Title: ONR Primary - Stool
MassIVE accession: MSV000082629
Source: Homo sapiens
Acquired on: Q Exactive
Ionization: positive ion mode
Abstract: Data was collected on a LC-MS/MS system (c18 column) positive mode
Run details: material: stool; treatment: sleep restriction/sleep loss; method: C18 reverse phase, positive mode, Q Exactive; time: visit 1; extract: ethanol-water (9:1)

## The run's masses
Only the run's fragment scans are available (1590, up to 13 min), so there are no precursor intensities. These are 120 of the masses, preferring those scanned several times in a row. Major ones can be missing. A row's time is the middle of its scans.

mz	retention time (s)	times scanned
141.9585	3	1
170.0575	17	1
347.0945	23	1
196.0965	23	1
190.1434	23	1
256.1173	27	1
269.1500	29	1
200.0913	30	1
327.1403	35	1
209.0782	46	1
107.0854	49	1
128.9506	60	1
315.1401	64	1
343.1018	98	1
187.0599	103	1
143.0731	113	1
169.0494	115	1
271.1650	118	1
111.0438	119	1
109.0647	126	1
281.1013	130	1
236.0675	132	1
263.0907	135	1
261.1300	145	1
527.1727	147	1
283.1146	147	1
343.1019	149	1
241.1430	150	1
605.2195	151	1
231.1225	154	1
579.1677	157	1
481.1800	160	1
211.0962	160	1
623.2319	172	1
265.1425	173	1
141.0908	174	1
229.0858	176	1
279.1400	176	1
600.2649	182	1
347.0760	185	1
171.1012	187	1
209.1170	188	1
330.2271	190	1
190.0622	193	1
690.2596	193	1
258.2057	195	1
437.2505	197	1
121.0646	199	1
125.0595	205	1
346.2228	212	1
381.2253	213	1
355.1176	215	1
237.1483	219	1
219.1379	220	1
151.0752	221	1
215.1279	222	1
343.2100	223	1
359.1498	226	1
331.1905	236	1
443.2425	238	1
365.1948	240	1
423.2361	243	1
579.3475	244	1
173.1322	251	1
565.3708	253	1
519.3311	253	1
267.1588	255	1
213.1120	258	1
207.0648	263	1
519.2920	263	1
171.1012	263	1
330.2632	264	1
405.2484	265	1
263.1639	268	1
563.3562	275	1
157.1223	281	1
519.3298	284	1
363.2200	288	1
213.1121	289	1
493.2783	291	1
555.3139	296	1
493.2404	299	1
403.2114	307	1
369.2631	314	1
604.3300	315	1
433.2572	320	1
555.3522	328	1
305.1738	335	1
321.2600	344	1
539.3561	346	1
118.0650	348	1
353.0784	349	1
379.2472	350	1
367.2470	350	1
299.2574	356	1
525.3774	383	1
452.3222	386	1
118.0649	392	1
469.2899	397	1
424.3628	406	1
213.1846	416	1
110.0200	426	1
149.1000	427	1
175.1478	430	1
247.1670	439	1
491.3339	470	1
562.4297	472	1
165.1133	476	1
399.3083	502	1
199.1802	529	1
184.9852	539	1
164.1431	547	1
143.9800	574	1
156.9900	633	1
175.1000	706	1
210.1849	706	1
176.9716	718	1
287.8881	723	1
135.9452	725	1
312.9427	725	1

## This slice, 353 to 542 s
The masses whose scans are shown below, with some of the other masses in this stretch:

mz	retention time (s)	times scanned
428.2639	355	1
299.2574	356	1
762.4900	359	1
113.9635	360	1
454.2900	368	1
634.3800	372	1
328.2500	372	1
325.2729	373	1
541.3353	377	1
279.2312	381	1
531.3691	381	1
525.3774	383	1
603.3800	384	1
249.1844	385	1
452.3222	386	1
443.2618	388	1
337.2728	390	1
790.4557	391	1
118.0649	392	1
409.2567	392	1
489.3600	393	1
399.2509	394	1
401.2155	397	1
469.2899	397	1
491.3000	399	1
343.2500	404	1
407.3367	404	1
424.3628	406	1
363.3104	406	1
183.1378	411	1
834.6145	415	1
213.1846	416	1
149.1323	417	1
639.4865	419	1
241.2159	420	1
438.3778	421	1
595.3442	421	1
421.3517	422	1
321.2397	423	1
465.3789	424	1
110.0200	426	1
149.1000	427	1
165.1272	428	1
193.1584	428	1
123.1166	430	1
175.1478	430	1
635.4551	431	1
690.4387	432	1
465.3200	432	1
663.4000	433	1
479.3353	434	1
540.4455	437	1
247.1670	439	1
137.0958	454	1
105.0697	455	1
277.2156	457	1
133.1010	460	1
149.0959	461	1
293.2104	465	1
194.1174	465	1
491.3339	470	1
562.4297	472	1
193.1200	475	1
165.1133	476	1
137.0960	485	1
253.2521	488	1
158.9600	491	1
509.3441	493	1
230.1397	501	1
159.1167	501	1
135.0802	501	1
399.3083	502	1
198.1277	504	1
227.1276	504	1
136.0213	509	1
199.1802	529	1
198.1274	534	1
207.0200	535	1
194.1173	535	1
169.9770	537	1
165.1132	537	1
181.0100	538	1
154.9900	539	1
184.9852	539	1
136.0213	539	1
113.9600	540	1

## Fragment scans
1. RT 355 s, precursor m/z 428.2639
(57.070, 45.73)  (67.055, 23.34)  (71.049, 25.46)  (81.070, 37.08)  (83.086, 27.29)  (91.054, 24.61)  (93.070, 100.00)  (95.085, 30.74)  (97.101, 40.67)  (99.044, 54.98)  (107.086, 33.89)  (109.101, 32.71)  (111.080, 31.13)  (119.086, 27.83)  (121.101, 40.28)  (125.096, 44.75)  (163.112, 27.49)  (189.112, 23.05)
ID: Ion C22H38NO7+, likely [M+NH4]+ of C22H34O7; structure open.
Structure candidates for C22H34O7 [M+NH4]+, most likely first:
6% Botcinin K, CCCCCC=CC(=O)OC1C(C)C2OC(=O)C(C)C(O)C2(C)OC1(C)C(C)=O
4% Forskolin, C=CC1(C)CC(=O)C2(O)C(C)(O1)C(OC(C)=O)C(O)C1C(C)(C)CCC(O)C12C
90% not listed
Peak assignments:
189.112: C9H17O4+
163.112: C11H15O+
125.096: C8H13O+
119.086: C9H11+
111.080: C7H11O+
109.101: C8H13+
107.086: C8H11+
99.044: C5H7O2+
97.101: C7H13+
95.085: C7H11+
93.070: C7H9+
91.054: C7H7+
83.086: C6H11+
81.070: C6H9+
71.049: C4H7O+
67.055: C5H7+
57.070: C4H9+

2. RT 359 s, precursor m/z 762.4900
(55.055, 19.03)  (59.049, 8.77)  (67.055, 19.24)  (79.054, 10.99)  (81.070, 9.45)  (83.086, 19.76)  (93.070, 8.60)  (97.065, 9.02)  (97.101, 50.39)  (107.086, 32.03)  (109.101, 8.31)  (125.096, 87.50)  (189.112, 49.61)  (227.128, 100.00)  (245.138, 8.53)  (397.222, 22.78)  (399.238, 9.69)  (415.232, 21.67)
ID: Low-mass fragments fit 125.096 C8H13O+, 109.101 C8H13+, 107.086 C8H11+, 97.101 C7H13+, 97.065 C6H9O+, 93.070 C7H9+, 83.086 C6H11+, 81.070 C6H9+, 79.054 C6H7+, 67.055 C5H7+, 59.049 C3H7O+, 55.055 C4H7+.

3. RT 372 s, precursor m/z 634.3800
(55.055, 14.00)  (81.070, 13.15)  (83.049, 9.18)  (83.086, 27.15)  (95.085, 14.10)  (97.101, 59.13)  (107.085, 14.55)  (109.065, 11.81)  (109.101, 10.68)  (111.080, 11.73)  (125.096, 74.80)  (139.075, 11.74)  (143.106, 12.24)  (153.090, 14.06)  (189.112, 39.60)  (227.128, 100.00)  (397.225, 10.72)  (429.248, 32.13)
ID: Ion C31H56NO12+, likely [M+NH4]+ of C31H52O12; structure open.
Peak assignments:
429.248: C22H37O8+
227.128: C12H19O4+
189.112: C9H17O4+
153.090: C9H13O2+
143.106: C8H15O2+
139.075: C8H11O2+
125.096: C8H13O+
111.080: C7H11O+
109.101: C8H13+
109.065: C7H9O+
107.085: C8H11+
97.101: C7H13+
95.085: C7H11+
83.086: C6H11+
83.049: C5H7O+
81.070: C6H9+
55.055: C4H7+

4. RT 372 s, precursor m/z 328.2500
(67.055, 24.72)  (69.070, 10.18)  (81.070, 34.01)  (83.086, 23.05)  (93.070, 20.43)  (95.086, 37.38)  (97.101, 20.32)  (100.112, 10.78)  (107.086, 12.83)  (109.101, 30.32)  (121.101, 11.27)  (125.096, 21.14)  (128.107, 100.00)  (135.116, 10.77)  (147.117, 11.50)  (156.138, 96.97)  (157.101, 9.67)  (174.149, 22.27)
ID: Low-mass fragments fit 174.149 C9H20NO2+, 156.138 C9H18NO+, 128.107 C7H14NO+, 125.096 C8H13O+, 109.101 C8H13+, 107.086 C8H11+, 100.112 C6H14N+, 97.101 C7H13+, 95.086 C7H11+, 93.070 C7H9+, 83.086 C6H11+, 81.070 C6H9+, 69.070 C5H9+, 67.055 C5H7+.

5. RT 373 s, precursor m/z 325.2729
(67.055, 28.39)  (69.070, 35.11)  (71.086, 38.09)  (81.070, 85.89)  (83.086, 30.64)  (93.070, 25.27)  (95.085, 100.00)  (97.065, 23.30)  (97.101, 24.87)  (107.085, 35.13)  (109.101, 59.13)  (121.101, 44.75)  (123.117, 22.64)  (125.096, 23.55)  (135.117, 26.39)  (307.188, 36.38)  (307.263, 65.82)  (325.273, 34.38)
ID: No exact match. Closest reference: FA 18:2;O ([M+H]+ 297.2424), shifted by +28.0313 (+C2H4). Ion C20H37O3+, neutral C20H36O3. Reads as C2H4 more (chain two carbons longer, or two methyls). The formula is firmer than the structure.
Peak assignments:
325.273: C20H37O3+ precursor
307.263: C20H35O2+ loss of H2O
135.117: C10H15+
125.096: C8H13O+
123.117: C9H15+
109.101: C8H13+
107.085: C8H11+
97.101: C7H13+
97.065: C6H9O+
95.085: C7H11+
93.070: C7H9+
83.086: C6H11+
81.070: C6H9+
71.086: C5H11+
69.070: C5H9+
67.055: C5H7+

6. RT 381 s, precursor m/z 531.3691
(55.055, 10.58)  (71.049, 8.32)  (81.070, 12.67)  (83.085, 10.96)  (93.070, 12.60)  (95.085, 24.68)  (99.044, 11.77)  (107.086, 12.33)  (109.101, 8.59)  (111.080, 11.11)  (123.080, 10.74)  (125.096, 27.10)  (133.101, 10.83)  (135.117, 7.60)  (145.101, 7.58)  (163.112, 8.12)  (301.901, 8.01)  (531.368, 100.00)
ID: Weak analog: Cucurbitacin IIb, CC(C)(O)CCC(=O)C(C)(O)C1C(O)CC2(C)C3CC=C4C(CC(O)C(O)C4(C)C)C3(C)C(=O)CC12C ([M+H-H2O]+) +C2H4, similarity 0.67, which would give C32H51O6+. Low-mass fragments fit 163.112 C11H15O+, 145.101 C11H13+, 135.117 C10H15+, 133.101 C10H13+, 125.096 C8H13O+, 111.080 C7H11O+, 109.101 C8H13+, 107.086 C8H11+, 99.044 C5H7O2+, 95.085 C7H11+, 93.070 C7H9+, 83.085 C6H11+, 81.070 C6H9+, 71.049 C4H7O+.

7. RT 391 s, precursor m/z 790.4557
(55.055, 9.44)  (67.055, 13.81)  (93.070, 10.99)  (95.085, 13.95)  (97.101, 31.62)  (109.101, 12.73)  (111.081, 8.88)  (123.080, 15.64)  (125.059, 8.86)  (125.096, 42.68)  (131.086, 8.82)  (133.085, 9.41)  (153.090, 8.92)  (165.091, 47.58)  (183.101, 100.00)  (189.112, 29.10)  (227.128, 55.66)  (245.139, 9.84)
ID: Low-mass fragments fit 165.091 C10H13O2+, 131.086 C10H11+, 125.096 C8H13O+, 125.059 C7H9O2+, 111.081 C7H11O+, 109.101 C8H13+, 97.101 C7H13+, 95.085 C7H11+, 93.070 C7H9+, 67.055 C5H7+.

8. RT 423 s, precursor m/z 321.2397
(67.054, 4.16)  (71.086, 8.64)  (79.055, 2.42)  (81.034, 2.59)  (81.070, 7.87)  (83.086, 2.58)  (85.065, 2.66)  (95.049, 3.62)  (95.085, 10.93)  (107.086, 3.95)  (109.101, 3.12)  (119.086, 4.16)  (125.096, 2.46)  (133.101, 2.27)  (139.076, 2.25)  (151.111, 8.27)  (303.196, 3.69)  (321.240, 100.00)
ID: Best ion formula, uncertain: C18H34NaO3+. This ion alone may not settle the call.
Peak assignments:
321.240: C18H34NaO3+ precursor
151.111: C10H15O+
139.076: C8H11O2+
133.101: C10H13+
125.096: C8H13O+
119.086: C9H11+
109.101: C8H13+
107.086: C8H11+
95.085: C7H11+
95.049: C6H7O+
85.065: C5H9O+
83.086: C6H11+
81.070: C6H9+
81.034: C5H5O+
79.055: C6H7+
71.086: C5H11+
67.054: C5H7+

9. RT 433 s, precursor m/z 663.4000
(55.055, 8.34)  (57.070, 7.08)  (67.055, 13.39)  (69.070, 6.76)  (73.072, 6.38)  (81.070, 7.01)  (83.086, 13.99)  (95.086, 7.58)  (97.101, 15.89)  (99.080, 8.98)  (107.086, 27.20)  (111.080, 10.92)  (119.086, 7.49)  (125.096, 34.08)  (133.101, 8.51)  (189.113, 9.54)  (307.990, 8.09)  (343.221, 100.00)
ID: Low-mass fragments fit 133.101 C10H13+, 125.096 C8H13O+, 119.086 C9H11+, 111.080 C7H11O+, 107.086 C8H11+, 99.080 C6H11O+, 97.101 C7H13+, 95.086 C7H11+, 83.086 C6H11+, 81.070 C6H9+, 69.070 C5H9+, 67.055 C5H7+, 57.070 C4H9+, 55.055 C4H7+.

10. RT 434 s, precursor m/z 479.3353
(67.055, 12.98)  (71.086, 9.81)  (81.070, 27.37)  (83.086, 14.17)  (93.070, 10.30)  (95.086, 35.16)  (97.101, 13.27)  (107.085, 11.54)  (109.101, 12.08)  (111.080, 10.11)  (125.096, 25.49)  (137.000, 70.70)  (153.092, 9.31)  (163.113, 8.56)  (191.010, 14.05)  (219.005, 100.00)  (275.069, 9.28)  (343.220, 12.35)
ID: Best ion formula, uncertain: C28H47O6+. This scan alone may not settle the call.

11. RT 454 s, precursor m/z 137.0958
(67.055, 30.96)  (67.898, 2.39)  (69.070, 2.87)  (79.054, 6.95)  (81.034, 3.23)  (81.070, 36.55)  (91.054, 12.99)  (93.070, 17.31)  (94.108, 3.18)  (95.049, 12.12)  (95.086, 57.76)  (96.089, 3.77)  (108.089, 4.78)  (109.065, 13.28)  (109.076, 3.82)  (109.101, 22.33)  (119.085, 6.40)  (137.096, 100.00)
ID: Composition C9H13O+; not identified further.
Peak assignments:
137.096: C9H13O+ precursor
119.085: C9H11+ loss of H2O
109.101: C8H13+ loss of CO
109.065: C7H9O+ loss of C2H4
95.086: C7H11+ loss of C2H2O
95.049: C6H7O+ loss of C3H6
93.070: C7H9+ loss of C2H4O
91.054: C7H7+ loss of C2H6O
81.070: C6H9+ loss of C3H4O
81.034: C5H5O+ loss of C4H8
79.054: C6H7+ loss of C3H6O
69.070: C5H9+ loss of C4H4O
67.055: C5H7+ loss of C4H6O

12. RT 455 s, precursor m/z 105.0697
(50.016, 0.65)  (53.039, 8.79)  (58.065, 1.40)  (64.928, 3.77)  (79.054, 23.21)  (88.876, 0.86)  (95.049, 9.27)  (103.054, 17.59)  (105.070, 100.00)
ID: Composition C8H9+; not identified further.
Peak assignments:
105.070: C8H9+ precursor
79.054: C6H7+ loss of C2H2
53.039: C4H5+ loss of C4H4

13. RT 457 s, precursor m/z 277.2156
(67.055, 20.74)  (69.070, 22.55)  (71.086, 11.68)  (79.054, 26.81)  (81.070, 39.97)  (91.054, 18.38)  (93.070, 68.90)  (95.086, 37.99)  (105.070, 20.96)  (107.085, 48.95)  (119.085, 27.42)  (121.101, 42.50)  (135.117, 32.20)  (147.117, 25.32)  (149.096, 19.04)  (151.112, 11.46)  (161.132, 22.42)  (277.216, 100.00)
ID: Composition C18H29O2+; not identified further.
Peak assignments:
277.216: C18H29O2+ precursor
161.132: C12H17+
151.112: C10H15O+
149.096: C10H13O+
147.117: C11H15+
135.117: C10H15+
119.085: C9H11+
107.085: C8H11+
105.070: C8H9+
95.086: C7H11+
93.070: C7H9+
91.054: C7H7+
81.070: C6H9+
79.054: C6H7+
71.086: C5H11+
69.070: C5H9+
67.055: C5H7+

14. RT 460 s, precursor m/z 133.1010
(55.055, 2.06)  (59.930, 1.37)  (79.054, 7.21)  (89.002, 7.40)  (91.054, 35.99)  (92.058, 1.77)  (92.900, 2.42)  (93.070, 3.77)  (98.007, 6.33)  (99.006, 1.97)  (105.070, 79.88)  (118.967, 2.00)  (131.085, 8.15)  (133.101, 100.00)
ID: Composition C10H13+; not identified further.
Peak assignments:
133.101: C10H13+ precursor
105.070: C8H9+ loss of C2H4
93.070: C7H9+ loss of C3H4
91.054: C7H7+ loss of C3H6
79.054: C6H7+ loss of C4H6

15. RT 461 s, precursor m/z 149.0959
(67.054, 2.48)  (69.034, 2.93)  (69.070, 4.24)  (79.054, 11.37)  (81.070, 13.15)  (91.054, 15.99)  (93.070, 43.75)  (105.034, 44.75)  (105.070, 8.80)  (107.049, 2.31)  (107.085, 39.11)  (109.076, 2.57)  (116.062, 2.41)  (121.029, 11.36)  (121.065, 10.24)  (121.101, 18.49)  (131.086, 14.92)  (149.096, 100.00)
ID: Composition C10H13O+; not identified further.
Peak assignments:
149.096: C10H13O+ precursor
131.086: C10H11+ loss of H2O
121.065: C8H9O+ loss of C2H4
107.085: C8H11+ loss of C2H2O
107.049: C7H7O+ loss of C3H6
105.070: C8H9+ loss of C2H4O
105.034: C7H5O+ loss of C3H8
93.070: C7H9+ loss of C3H4O
91.054: C7H7+ loss of C3H6O
81.070: C6H9+ loss of C4H4O
79.054: C6H7+ loss of C4H6O
69.070: C5H9+ loss of C5H4O
69.034: C4H5O+ loss of C6H8
67.054: C5H7+ loss of C5H6O

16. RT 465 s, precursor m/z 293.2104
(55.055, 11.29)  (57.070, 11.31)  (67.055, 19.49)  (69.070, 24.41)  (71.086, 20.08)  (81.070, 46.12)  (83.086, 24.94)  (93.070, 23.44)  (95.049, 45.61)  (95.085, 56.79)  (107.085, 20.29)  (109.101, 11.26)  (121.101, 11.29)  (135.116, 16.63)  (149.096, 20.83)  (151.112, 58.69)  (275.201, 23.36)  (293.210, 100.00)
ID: Composition C18H29O3+; not identified further.
Peak assignments:
293.210: C18H29O3+ precursor
275.201: C18H27O2+ loss of H2O
151.112: C10H15O+
149.096: C10H13O+
135.116: C10H15+
109.101: C8H13+
107.085: C8H11+
95.085: C7H11+
95.049: C6H7O+
93.070: C7H9+
83.086: C6H11+
81.070: C6H9+
71.086: C5H11+
69.070: C5H9+
67.055: C5H7+
57.070: C4H9+
55.055: C4H7+

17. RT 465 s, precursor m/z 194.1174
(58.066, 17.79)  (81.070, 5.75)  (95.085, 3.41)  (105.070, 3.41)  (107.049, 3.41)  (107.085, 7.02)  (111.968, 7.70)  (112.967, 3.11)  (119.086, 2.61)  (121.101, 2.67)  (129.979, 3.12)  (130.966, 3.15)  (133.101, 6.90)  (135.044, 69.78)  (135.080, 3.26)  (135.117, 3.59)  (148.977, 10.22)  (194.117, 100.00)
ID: Composition C11H16NO2+; not identified further.
Peak assignments:
194.117: C11H16NO2+ precursor
135.117: C10H15+ loss of CHNO2
135.044: C8H7O2+ loss of C3H9N
133.101: C10H13+ loss of CH3NO2
107.085: C8H11+ loss of C3H5NO2
107.049: C7H7O+ loss of C4H9NO
105.070: C8H9+ loss of C3H7NO2
95.085: C7H11+ loss of C4H5NO2
81.070: C6H9+
58.066: C3H8N+

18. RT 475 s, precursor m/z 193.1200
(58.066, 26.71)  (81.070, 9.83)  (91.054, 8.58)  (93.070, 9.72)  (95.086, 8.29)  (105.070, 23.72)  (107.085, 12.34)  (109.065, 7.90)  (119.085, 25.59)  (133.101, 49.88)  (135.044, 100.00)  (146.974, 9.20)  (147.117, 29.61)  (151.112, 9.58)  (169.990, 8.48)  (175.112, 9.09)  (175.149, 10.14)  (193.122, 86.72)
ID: Composition C12H17O2+; not identified further.
Peak assignments:
193.122: C12H17O2+ precursor
175.112: C12H15O+ loss of H2O
151.112: C10H15O+ loss of C2H2O
147.117: C11H15+ loss of CH2O2
135.044: C8H7O2+ loss of C4H10
133.101: C10H13+ loss of C2H4O2
119.085: C9H11+ loss of C3H6O2
109.065: C7H9O+ loss of C5H8O
107.085: C8H11+ loss of C4H6O2
105.070: C8H9+ loss of C4H8O2
95.086: C7H11+ loss of C5H6O2
93.070: C7H9+
91.054: C7H7+
81.070: C6H9+

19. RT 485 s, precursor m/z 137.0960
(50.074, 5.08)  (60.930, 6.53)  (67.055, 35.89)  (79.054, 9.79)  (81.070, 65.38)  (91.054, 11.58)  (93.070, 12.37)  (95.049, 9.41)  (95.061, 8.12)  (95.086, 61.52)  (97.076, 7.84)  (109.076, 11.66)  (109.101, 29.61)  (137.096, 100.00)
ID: Composition C9H13O+; not identified further.
Peak assignments:
137.096: C9H13O+ precursor
109.101: C8H13+ loss of CO
95.086: C7H11+ loss of C2H2O
95.049: C6H7O+ loss of C3H6
93.070: C7H9+ loss of C2H4O
91.054: C7H7+ loss of C2H6O
81.070: C6H9+ loss of C3H4O
79.054: C6H7+ loss of C3H6O
67.055: C5H7+ loss of C4H6O

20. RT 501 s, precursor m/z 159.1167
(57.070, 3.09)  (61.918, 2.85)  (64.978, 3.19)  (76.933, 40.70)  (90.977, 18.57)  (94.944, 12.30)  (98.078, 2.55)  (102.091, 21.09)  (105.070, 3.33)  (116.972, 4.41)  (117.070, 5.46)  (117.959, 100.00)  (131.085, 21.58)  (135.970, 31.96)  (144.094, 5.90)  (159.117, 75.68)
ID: Composition C12H15+; not identified further. May be an in-source fragment. Some main peaks are unassigned, so the spectrum may be mixed.

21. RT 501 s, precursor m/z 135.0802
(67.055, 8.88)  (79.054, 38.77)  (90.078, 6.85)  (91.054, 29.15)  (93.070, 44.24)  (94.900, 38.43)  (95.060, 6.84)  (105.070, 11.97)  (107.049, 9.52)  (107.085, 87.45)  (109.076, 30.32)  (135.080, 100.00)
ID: Composition C9H11O+; not identified further.
Peak assignments:
107.085: C8H11+ loss of CO
107.049: C7H7O+ loss of C2H4
105.070: C8H9+ loss of CH2O
93.070: C7H9+ loss of C2H2O
91.054: C7H7+ loss of C2H4O
79.054: C6H7+ loss of C3H4O
67.055: C5H7+ loss of C4H4O

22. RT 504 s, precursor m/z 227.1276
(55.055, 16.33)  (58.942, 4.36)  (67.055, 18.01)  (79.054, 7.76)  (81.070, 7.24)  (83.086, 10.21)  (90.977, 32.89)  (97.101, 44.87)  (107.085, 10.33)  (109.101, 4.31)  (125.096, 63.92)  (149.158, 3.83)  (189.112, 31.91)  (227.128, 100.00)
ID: Composition C12H19O4+; not identified further.
Peak assignments:
227.128: C12H19O4+ precursor
189.112: C9H17O4+ loss of C3H2
125.096: C8H13O+
109.101: C8H13+
107.085: C8H11+
97.101: C7H13+
83.086: C6H11+
81.070: C6H9+
79.054: C6H7+
67.055: C5H7+
55.055: C4H7+

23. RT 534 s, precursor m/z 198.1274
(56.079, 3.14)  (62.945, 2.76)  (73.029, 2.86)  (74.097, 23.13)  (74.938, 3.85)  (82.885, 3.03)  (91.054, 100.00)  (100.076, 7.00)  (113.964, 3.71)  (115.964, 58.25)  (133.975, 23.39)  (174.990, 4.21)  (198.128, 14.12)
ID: Composition C14H16N+; not identified further.

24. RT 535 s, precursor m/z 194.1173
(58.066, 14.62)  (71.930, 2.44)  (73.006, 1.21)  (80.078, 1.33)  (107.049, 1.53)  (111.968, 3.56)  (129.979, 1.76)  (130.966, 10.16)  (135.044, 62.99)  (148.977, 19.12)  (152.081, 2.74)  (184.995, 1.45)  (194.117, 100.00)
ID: Composition C11H16NO2+; not identified further. This scan alone may not settle the call.
Structure candidates for C11H16NO2 [M]+, most likely first:
47% (4-carboxyphenyl)methyl-trimethylazanium, C[N+](C)(C)Cc1ccc(C(=O)O)cc1
53% not listed
Peak assignments:
194.117: C11H16NO2+ precursor
135.044: C8H7O2+ loss of C3H9N
58.066: C3H8N+

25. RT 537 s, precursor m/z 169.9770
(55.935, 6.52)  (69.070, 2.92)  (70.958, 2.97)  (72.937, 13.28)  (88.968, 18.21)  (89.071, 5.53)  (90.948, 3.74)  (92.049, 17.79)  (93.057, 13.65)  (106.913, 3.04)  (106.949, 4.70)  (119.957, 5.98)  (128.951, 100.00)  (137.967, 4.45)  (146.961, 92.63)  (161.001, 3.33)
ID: Reads as inorganic or metal-containing ion.

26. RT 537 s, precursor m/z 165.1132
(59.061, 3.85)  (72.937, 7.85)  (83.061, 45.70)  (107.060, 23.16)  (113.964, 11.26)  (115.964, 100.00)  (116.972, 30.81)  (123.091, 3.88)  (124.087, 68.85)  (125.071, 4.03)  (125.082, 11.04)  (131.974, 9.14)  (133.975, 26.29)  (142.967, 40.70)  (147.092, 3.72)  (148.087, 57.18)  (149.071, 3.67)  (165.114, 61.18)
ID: Best ion formula, uncertain: C8H13N4+.

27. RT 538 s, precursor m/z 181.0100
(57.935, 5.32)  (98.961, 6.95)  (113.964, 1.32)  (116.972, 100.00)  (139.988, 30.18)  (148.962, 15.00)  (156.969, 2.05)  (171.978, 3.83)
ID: Reads as inorganic or metal-containing ion.

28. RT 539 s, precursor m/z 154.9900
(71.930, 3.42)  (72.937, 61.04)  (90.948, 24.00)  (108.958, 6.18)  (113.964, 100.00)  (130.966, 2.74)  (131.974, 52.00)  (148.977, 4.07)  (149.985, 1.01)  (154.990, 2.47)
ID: Reads as inorganic or metal-containing ion.

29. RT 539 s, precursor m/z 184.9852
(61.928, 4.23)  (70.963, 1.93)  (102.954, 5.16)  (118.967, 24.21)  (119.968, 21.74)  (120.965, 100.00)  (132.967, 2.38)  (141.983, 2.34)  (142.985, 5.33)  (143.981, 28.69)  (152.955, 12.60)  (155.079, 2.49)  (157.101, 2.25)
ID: Reads as inorganic or metal-containing ion.

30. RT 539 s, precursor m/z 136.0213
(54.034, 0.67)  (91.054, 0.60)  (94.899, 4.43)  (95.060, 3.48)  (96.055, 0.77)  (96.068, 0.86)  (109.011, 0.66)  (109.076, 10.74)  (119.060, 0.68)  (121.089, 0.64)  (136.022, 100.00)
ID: Best ion formula, uncertain: C7H6NS+. This spectrum alone may not be enough to confirm it.

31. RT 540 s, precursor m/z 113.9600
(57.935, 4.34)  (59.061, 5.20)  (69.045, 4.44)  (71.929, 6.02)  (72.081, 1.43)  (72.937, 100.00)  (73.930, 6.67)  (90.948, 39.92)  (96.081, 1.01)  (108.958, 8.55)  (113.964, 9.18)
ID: Reads as inorganic or metal-containing ion.

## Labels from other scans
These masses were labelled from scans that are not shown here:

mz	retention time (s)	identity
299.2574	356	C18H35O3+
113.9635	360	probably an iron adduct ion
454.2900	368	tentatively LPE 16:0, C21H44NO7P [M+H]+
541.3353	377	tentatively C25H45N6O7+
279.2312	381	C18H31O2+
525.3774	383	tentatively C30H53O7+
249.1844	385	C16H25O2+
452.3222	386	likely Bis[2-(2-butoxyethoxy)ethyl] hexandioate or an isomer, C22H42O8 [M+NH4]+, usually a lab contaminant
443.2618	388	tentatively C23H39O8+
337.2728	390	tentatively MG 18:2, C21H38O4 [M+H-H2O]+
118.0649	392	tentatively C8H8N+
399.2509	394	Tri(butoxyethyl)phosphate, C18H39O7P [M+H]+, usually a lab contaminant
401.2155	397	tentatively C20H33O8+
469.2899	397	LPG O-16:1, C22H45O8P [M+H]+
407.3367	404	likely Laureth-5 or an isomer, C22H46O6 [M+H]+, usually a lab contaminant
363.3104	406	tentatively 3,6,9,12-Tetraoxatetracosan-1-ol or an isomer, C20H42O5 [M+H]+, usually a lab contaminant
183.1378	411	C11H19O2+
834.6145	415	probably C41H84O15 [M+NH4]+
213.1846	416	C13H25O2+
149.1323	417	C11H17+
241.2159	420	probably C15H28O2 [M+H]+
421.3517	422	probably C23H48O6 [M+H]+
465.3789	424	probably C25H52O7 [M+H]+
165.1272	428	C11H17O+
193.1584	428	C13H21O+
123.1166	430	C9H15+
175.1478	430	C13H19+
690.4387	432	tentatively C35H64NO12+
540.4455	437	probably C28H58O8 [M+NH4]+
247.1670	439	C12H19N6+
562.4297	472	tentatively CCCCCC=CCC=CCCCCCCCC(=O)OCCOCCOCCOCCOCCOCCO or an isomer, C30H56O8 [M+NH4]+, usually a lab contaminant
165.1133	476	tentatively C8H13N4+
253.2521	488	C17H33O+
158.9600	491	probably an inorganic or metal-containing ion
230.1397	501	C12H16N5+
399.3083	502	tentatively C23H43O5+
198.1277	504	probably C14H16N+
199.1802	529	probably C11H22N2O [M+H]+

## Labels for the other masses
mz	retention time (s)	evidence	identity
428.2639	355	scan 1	probably C22H34O7 [M+NH4]+
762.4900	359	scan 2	unknown
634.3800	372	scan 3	probably C31H52O12 [M+NH4]+
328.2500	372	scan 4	unknown
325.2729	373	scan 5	probably C20H36O3 [M+H]+
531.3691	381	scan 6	unknown
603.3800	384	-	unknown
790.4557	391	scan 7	unknown
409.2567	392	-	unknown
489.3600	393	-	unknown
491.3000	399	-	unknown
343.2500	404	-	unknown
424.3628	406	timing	probably [M+NH4]+ of the molecule that gives 407.3367 (likely Laureth-5 or an isomer), usually a lab contaminant
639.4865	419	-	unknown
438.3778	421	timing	probably [M+NH4]+ of the molecule that gives 421.3517 (C23H48O6)
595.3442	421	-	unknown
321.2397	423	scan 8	tentatively C18H34NaO3+
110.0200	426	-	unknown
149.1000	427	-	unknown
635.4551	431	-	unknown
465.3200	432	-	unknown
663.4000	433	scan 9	unknown
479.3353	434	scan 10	tentatively C28H47O6+
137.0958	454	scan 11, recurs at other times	C9H13O+ (perhaps background, or a peak's tail)
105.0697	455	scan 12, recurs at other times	C8H9+ (perhaps background, or a peak's tail)
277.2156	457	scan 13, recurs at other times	C18H29O2+ (perhaps background, or a peak's tail)
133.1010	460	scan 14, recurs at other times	C10H13+ (perhaps background, or a peak's tail)
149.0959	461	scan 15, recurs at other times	C10H13O+ (perhaps background, or a peak's tail)
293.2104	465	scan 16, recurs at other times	C18H29O3+ (perhaps background, or a peak's tail)
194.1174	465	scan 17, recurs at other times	C11H16NO2+ (perhaps background, or a peak's tail)
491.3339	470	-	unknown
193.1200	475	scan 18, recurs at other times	C12H17O2+ (perhaps background, or a peak's tail)
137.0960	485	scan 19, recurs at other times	C9H13O+ (perhaps background, or a peak's tail)
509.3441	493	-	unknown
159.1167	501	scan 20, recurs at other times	probably C12H15+ (the spectrum may be mixed) (perhaps background, or a peak's tail)
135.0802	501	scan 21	C9H11O+
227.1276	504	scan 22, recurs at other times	C12H19O4+ (perhaps background, or a peak's tail)
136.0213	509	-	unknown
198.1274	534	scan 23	probably C14H16N+
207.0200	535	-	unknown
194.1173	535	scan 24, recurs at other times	probably C11H16NO2+ (perhaps background, or a peak's tail)
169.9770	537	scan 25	probably an inorganic or metal-containing ion
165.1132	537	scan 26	tentatively C8H13N4+
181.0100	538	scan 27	probably an inorganic or metal-containing ion
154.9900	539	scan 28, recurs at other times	probably an inorganic or metal-containing ion (perhaps background, or a peak's tail)
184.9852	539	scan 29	probably an inorganic or metal-containing ion
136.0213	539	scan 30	tentatively C7H6NS+
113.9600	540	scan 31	probably an inorganic or metal-containing ion

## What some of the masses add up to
- At 404 s, 2 masses probably come from one molecule, likely Laureth-5 or an isomer (C22H46O6), usually a lab contaminant: 407.3367 [M+H]+ and 424.3628 [M+NH4]+.
- At 422 s, 2 masses probably come from one molecule, C23H48O6: 421.3517 [M+H]+ and 438.3778 [M+NH4]+.